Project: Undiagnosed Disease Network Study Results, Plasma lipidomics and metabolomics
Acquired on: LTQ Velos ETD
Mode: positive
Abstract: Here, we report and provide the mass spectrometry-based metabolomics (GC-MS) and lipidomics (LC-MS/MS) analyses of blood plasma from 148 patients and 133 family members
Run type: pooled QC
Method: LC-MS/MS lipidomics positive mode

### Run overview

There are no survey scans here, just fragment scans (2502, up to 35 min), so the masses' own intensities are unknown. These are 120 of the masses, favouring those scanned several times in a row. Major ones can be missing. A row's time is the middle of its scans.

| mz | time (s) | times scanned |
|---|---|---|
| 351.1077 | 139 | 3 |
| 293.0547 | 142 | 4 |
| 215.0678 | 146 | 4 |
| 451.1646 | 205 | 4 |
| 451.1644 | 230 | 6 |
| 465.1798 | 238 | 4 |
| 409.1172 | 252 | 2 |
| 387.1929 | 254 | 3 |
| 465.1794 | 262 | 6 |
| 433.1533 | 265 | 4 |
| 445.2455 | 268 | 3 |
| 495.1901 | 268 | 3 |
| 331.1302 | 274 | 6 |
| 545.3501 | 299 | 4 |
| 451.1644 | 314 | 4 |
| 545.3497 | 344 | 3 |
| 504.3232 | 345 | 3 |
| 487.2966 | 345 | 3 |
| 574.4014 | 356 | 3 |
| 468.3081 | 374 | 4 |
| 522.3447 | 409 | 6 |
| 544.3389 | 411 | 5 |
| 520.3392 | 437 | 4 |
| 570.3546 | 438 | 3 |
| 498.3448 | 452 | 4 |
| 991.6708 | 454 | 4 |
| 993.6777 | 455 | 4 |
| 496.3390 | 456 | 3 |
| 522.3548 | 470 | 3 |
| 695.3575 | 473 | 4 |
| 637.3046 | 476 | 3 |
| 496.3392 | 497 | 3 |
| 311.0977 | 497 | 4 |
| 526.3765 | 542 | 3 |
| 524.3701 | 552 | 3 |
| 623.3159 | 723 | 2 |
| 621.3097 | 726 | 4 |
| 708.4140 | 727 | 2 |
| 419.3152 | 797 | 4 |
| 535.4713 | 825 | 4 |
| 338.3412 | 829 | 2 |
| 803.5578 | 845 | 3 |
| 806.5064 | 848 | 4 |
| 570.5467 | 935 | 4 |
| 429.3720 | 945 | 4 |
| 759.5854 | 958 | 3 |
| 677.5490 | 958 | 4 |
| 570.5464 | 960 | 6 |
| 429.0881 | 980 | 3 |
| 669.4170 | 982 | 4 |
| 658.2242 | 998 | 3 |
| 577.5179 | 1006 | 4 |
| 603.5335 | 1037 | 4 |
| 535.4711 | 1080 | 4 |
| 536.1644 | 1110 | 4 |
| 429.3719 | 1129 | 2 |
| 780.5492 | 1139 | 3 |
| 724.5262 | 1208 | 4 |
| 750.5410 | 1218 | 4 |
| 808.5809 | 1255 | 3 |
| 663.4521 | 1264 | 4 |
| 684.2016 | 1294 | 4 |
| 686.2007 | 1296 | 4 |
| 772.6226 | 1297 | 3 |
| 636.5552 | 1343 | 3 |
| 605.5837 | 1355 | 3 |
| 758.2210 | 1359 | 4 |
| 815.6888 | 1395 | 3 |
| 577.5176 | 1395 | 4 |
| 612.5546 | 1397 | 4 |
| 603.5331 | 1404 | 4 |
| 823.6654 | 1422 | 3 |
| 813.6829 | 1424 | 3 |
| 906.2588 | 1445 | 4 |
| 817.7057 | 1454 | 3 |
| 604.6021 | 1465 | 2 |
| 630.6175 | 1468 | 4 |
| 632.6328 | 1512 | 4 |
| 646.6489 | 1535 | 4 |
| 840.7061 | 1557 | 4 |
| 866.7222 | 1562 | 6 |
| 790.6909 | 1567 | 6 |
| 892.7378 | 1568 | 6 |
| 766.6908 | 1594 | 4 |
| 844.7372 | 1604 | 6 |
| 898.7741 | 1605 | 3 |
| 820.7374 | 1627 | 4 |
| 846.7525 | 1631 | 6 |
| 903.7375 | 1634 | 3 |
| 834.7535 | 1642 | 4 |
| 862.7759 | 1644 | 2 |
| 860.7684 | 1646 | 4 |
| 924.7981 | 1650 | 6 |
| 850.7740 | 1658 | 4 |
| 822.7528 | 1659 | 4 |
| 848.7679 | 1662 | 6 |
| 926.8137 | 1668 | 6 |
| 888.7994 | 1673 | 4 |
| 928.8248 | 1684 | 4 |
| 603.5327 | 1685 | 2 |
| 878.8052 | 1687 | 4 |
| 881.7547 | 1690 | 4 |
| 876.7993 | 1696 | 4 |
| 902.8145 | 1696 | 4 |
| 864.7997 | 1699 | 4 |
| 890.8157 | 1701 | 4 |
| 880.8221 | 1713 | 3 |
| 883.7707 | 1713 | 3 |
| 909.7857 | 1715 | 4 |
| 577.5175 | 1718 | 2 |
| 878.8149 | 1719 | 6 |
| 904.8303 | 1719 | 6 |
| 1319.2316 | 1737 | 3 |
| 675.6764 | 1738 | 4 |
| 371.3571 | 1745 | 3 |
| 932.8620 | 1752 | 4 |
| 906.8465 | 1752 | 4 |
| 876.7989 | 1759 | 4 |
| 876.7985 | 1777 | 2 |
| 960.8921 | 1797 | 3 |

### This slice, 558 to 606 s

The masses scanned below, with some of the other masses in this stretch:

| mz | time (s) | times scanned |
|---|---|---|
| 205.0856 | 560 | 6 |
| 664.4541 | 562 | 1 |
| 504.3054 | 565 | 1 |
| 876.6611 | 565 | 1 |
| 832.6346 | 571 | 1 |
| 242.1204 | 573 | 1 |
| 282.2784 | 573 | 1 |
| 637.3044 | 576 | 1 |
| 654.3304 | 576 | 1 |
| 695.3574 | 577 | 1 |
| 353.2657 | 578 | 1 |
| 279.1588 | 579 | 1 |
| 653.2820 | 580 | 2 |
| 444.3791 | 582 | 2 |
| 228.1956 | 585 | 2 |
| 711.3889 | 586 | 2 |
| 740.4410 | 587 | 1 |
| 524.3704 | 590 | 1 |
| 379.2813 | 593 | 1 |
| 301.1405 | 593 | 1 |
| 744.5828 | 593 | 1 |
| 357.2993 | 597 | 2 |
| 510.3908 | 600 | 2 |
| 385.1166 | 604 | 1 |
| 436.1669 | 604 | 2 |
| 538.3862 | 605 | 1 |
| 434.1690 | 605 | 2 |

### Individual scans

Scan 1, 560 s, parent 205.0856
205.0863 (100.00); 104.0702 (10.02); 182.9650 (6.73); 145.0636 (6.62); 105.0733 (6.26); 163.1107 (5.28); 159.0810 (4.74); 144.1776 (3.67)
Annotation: Tentative composition C12H13O3+.

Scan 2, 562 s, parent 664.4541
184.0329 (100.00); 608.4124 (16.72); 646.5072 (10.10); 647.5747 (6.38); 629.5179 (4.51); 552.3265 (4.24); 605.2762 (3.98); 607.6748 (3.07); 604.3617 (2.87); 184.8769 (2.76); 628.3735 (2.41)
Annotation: Tentative composition C34H67NO9P+. This scan alone may not settle the call.

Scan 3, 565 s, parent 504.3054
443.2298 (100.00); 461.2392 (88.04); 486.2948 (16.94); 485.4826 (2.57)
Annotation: Tentative composition C23H48NNaO7P+. This scan alone may not settle the call. Some main peaks are unassigned, so the spectrum may be mixed.

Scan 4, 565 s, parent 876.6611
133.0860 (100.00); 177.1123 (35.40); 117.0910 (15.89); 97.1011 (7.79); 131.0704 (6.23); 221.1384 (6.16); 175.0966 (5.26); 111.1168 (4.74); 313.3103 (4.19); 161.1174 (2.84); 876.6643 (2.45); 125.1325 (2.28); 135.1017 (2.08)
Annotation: Likely formula C44H90O15 ([M+NH4]+, ion C44H94NO15+). (p = 0.84). Class: Organooxygen compounds.
Candidates for C44H90O15 [M+NH4]+, with the chance of each: CCCCCCCCCCCCCCCCOCCOCCOCCOCCOCCOCCOCCOCCOCCOCCOCCOCCOCCOCCO 0.48; something else 0.52
Fragment ions: 97.1011 C7H13+; 111.1168 C8H15+; 117.0910 C6H13O2+; 131.0704 C6H11O3+; 133.0860 C6H13O3+; 175.0966 C8H15O4+; 177.1123 C8H17O4+; 221.1384 C10H21O5+; 313.3103 C20H41O2+; 876.6643 C44H94NO15+ (precursor)

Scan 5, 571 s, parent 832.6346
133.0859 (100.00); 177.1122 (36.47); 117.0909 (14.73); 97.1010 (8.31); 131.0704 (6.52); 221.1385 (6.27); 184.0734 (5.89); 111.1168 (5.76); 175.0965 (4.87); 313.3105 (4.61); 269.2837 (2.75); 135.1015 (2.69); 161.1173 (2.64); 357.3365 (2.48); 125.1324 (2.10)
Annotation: Tentatively CCCCCCCCCCCCCCCCOCCOCCOCCOCCOCCOCCOCCOCCOCCOCCOCCOCCOCCO or a related isomer (C42H86O14, [M+NH4]+). (p = 0.56).
Fragment ions: 97.1010 C7H13+; 111.1168 C8H15+; 117.0909 C6H13O2+; 131.0704 C6H11O3+; 133.0859 C6H13O3+; 175.0965 C8H15O4+; 177.1122 C8H17O4+; 221.1385 C10H21O5+; 313.3105 C20H41O2+

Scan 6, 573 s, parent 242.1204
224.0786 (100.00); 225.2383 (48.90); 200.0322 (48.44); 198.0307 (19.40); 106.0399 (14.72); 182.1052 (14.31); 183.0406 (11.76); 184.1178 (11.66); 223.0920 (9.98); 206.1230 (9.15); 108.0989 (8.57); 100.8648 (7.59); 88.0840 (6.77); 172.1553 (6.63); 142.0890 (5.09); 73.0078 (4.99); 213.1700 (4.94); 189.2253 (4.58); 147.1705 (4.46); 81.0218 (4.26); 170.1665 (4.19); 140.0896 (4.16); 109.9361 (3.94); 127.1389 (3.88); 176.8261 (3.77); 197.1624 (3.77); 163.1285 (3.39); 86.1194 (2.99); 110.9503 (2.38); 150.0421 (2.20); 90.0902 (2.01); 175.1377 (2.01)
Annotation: Tentative composition C12H20NO2S+. This scan alone may not settle the call. Some main peaks are unassigned, so the spectrum may be mixed.

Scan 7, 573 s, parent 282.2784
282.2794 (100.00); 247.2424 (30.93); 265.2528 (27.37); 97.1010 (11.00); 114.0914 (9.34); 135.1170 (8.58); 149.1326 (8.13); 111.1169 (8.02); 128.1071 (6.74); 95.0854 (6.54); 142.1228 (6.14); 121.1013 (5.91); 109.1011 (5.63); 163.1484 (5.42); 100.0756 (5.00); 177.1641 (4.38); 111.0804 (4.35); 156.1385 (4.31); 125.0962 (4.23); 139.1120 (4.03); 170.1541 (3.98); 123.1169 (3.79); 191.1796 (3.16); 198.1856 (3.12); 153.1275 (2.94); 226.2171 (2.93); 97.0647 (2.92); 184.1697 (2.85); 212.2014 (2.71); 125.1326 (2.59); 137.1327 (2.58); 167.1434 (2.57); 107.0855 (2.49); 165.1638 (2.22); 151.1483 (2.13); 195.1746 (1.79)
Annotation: A weak lead: FA 18:1 amide, C18H35NO, [M+H]+. (p = 0.50).
Fragment ions: 95.0854 C7H11+ (C11H25NO lost); 97.0647 C6H9O+ (C12H27N lost); 97.1010 C7H13+ (C11H23NO lost); 100.0756 C5H10NO+ (C13H26 lost); 107.0855 C8H11+; 109.1011 C8H13+ (C10H23NO lost); 111.0804 C7H11O+ (C11H25N lost); 111.1169 C8H15+ (C10H21NO lost); 114.0914 C6H12NO+ (C12H24 lost); 121.1013 C9H13+; 123.1169 C9H15+ (C9H21NO lost); 125.0962 C8H13O+ (C10H23N lost); 125.1326 C9H17+ (C9H19NO lost); 128.1071 C7H14NO+ (C11H22 lost); 135.1170 C10H15+; 137.1327 C10H17+ (C8H19NO lost); 139.1120 C9H15O+ (C9H21N lost); 142.1228 C8H16NO+ (C10H20 lost); 149.1326 C11H17+; 151.1483 C11H19+ (C7H17NO lost); 153.1275 C10H17O+ (C8H19N lost); 156.1385 C9H18NO+ (C9H18 lost); 165.1638 C12H21+ (C6H15NO lost); 167.1434 C11H19O+ (C7H17N lost); 170.1541 C10H20NO+ (C8H16 lost); 184.1697 C11H22NO+ (C7H14 lost); 195.1746 C13H23O+ (C5H13N lost); 198.1856 C12H24NO+ (C6H12 lost); 212.2014 C13H26NO+ (C5H10 lost); 226.2171 C14H28NO+ (C4H8 lost); 247.2424 C18H31+ (H2O + NH3 lost); 265.2528 C18H33O+ (NH3 lost); 282.2794 C18H36NO+ (precursor)

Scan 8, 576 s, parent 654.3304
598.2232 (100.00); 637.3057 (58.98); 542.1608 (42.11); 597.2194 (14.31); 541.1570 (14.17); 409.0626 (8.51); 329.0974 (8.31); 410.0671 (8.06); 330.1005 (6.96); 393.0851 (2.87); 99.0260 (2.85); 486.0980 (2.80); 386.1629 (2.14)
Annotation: Tentative composition C33H54NO8P2+. The call may need more than this one scan. Some main peaks are unassigned, so the spectrum may be mixed.

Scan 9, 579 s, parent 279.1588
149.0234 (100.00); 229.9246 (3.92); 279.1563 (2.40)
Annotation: Likely formula C16H22O4 ([M+H]+, ion C16H23O4+). (p = 0.92).
Fragment ions: 149.0234 C8H5O3+ (C8H18O lost); 279.1563 C16H23O4+ (precursor)

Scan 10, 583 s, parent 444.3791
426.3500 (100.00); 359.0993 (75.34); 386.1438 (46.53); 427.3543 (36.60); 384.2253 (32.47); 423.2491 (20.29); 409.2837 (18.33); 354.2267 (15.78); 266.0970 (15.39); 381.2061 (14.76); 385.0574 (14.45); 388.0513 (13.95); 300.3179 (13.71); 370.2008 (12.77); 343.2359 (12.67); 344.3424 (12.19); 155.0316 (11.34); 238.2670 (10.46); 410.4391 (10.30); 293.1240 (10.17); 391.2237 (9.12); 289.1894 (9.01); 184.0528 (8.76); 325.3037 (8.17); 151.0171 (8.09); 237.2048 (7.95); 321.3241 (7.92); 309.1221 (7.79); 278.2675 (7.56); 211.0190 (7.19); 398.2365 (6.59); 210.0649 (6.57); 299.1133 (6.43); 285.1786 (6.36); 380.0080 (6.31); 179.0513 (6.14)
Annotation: Likely siloxane background ion. This scan alone may not settle the call. (p = 0.93)

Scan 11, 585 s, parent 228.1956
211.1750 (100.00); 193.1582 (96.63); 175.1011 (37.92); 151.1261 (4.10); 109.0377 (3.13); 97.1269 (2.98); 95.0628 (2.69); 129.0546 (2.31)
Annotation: The ion is C13H26NO2+. This scan alone may not settle the call. Some main peaks are unassigned, so the spectrum may be mixed.

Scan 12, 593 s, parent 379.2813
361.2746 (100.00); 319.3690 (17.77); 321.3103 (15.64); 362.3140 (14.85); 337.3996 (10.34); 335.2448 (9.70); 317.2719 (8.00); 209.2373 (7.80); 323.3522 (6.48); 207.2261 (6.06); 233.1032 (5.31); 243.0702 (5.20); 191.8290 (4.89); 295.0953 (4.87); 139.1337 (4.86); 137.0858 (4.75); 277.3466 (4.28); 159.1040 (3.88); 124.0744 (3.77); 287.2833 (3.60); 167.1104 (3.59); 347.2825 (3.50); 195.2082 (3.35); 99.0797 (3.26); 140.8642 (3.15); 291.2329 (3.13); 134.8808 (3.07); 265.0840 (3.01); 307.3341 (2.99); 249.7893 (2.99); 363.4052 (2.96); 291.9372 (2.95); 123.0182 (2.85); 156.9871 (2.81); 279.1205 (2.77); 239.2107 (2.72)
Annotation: The ion is C21H40NaO4+. Another ion of the same compound would help confirm this.

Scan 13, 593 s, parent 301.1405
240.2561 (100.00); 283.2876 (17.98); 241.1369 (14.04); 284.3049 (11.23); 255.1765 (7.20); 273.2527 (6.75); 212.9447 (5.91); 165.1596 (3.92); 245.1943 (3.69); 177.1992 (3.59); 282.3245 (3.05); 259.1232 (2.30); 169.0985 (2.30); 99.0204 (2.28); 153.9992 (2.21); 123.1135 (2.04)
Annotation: The ion is C16H22NaO4+. Another ion of the same compound would help confirm this. Some main peaks are unassigned, so the spectrum may be mixed.

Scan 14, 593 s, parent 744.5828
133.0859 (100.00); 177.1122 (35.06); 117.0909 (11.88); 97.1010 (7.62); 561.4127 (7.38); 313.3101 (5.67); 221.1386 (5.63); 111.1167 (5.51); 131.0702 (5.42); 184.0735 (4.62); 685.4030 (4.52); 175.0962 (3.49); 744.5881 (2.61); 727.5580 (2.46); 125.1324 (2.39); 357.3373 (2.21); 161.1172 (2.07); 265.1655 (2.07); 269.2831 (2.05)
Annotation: Tentatively CCCCCCCCCCCCCCCCOCCOCCOCCOCCOCCOCCOCCOCCOCCOCCOCCO or a related isomer (C38H78O12, [M+NH4]+). (p = 0.62). Class: Organooxygen compounds.
Fragment ions: 97.1010 C7H13+; 111.1167 C8H15+; 117.0909 C6H13O2+; 131.0702 C6H11O3+; 133.0859 C6H13O3+; 177.1122 C8H17O4+; 221.1386 C10H21O5+; 313.3101 C20H41O2+; 744.5881 C38H82NO12+ (precursor)

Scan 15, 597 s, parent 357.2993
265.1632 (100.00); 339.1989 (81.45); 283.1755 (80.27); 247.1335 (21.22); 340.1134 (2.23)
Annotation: The ion is C21H41O4+. This scan alone may not settle the call. Some main peaks are unassigned, so the spectrum may be mixed.

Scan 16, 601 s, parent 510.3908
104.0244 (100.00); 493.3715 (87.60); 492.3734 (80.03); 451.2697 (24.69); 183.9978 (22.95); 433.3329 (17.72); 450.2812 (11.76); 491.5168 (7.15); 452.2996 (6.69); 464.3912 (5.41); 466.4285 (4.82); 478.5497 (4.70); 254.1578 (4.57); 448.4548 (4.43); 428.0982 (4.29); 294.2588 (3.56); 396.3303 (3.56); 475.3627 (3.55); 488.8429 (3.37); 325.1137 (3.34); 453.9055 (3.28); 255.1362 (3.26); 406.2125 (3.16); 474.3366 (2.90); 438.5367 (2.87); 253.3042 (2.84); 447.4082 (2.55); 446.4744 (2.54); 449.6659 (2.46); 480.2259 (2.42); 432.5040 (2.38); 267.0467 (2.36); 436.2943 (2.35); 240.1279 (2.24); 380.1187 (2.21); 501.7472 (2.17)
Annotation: Tentative composition C26H57NO6P+. This scan alone may not settle the call.

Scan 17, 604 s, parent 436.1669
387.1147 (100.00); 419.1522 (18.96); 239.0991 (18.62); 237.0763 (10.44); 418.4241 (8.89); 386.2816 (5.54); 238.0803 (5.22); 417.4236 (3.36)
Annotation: Tentative composition C24H23FN3O4+. This scan alone may not settle the call. (p = 0.56).
Candidates for C24H22FN3O4 [M+H]+, with the chance of each: Exatecan, CCC1(O)C(=O)OCc2c1cc1n(c2=O)Cc2c-1nc1cc(F)c(C)c3c1c2C(N)CC3 0.18; something else 0.82
Fragment ions: 387.1147 C23H16FN2O3+

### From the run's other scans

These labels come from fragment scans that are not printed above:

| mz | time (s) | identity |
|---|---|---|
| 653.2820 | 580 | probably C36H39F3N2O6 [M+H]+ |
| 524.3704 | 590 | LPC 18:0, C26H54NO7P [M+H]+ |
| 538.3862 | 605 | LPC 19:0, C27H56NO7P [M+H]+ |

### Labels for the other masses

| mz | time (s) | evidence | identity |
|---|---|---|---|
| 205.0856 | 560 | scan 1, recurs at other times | tentatively C12H13O3+ (perhaps background, or a peak's tail) |
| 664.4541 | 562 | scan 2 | tentatively C34H67NO9P+ |
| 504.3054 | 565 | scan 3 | tentatively C23H48NNaO7P+ (the spectrum may be mixed) |
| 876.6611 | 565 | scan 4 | probably C44H90O15 [M+NH4]+ |
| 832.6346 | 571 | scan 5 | tentatively CCCCCCCCCCCCCCCCOCCOCCOCCOCCOCCOCCOCCOCCOCCOCCOCCOCCOCCO or an isomer, C42H86O14 [M+NH4]+, usually a lab contaminant |
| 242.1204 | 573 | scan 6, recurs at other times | tentatively C12H20NO2S+ (the spectrum may be mixed) (perhaps background, or a peak's tail) |
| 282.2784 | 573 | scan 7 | tentatively FA 18:1 amide, C18H35NO [M+H]+, usually a lab contaminant |
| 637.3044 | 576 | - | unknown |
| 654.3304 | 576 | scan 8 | tentatively C33H54NO8P2+ (the spectrum may be mixed) |
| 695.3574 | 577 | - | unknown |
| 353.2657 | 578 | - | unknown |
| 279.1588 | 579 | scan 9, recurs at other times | probably C16H22O4 [M+H]+ (perhaps background, or a peak's tail) |
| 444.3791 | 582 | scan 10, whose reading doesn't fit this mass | unknown |
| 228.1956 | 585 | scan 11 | probably C13H26NO2+ (the spectrum may be mixed) |
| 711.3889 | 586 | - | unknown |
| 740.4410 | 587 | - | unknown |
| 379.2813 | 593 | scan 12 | probably C21H40NaO4+ |
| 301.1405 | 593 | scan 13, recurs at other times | probably C16H22NaO4+ (the spectrum may be mixed) (perhaps background, or a peak's tail) |
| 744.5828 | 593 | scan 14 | tentatively CCCCCCCCCCCCCCCCOCCOCCOCCOCCOCCOCCOCCOCCOCCOCCOCCO or an isomer, C38H78O12 [M+NH4]+, usually a lab contaminant |
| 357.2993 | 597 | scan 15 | probably C21H41O4+ (the spectrum may be mixed) |
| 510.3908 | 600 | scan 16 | tentatively C26H57NO6P+ |
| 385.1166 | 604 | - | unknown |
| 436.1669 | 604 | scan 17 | tentatively C24H23FN3O4+ |
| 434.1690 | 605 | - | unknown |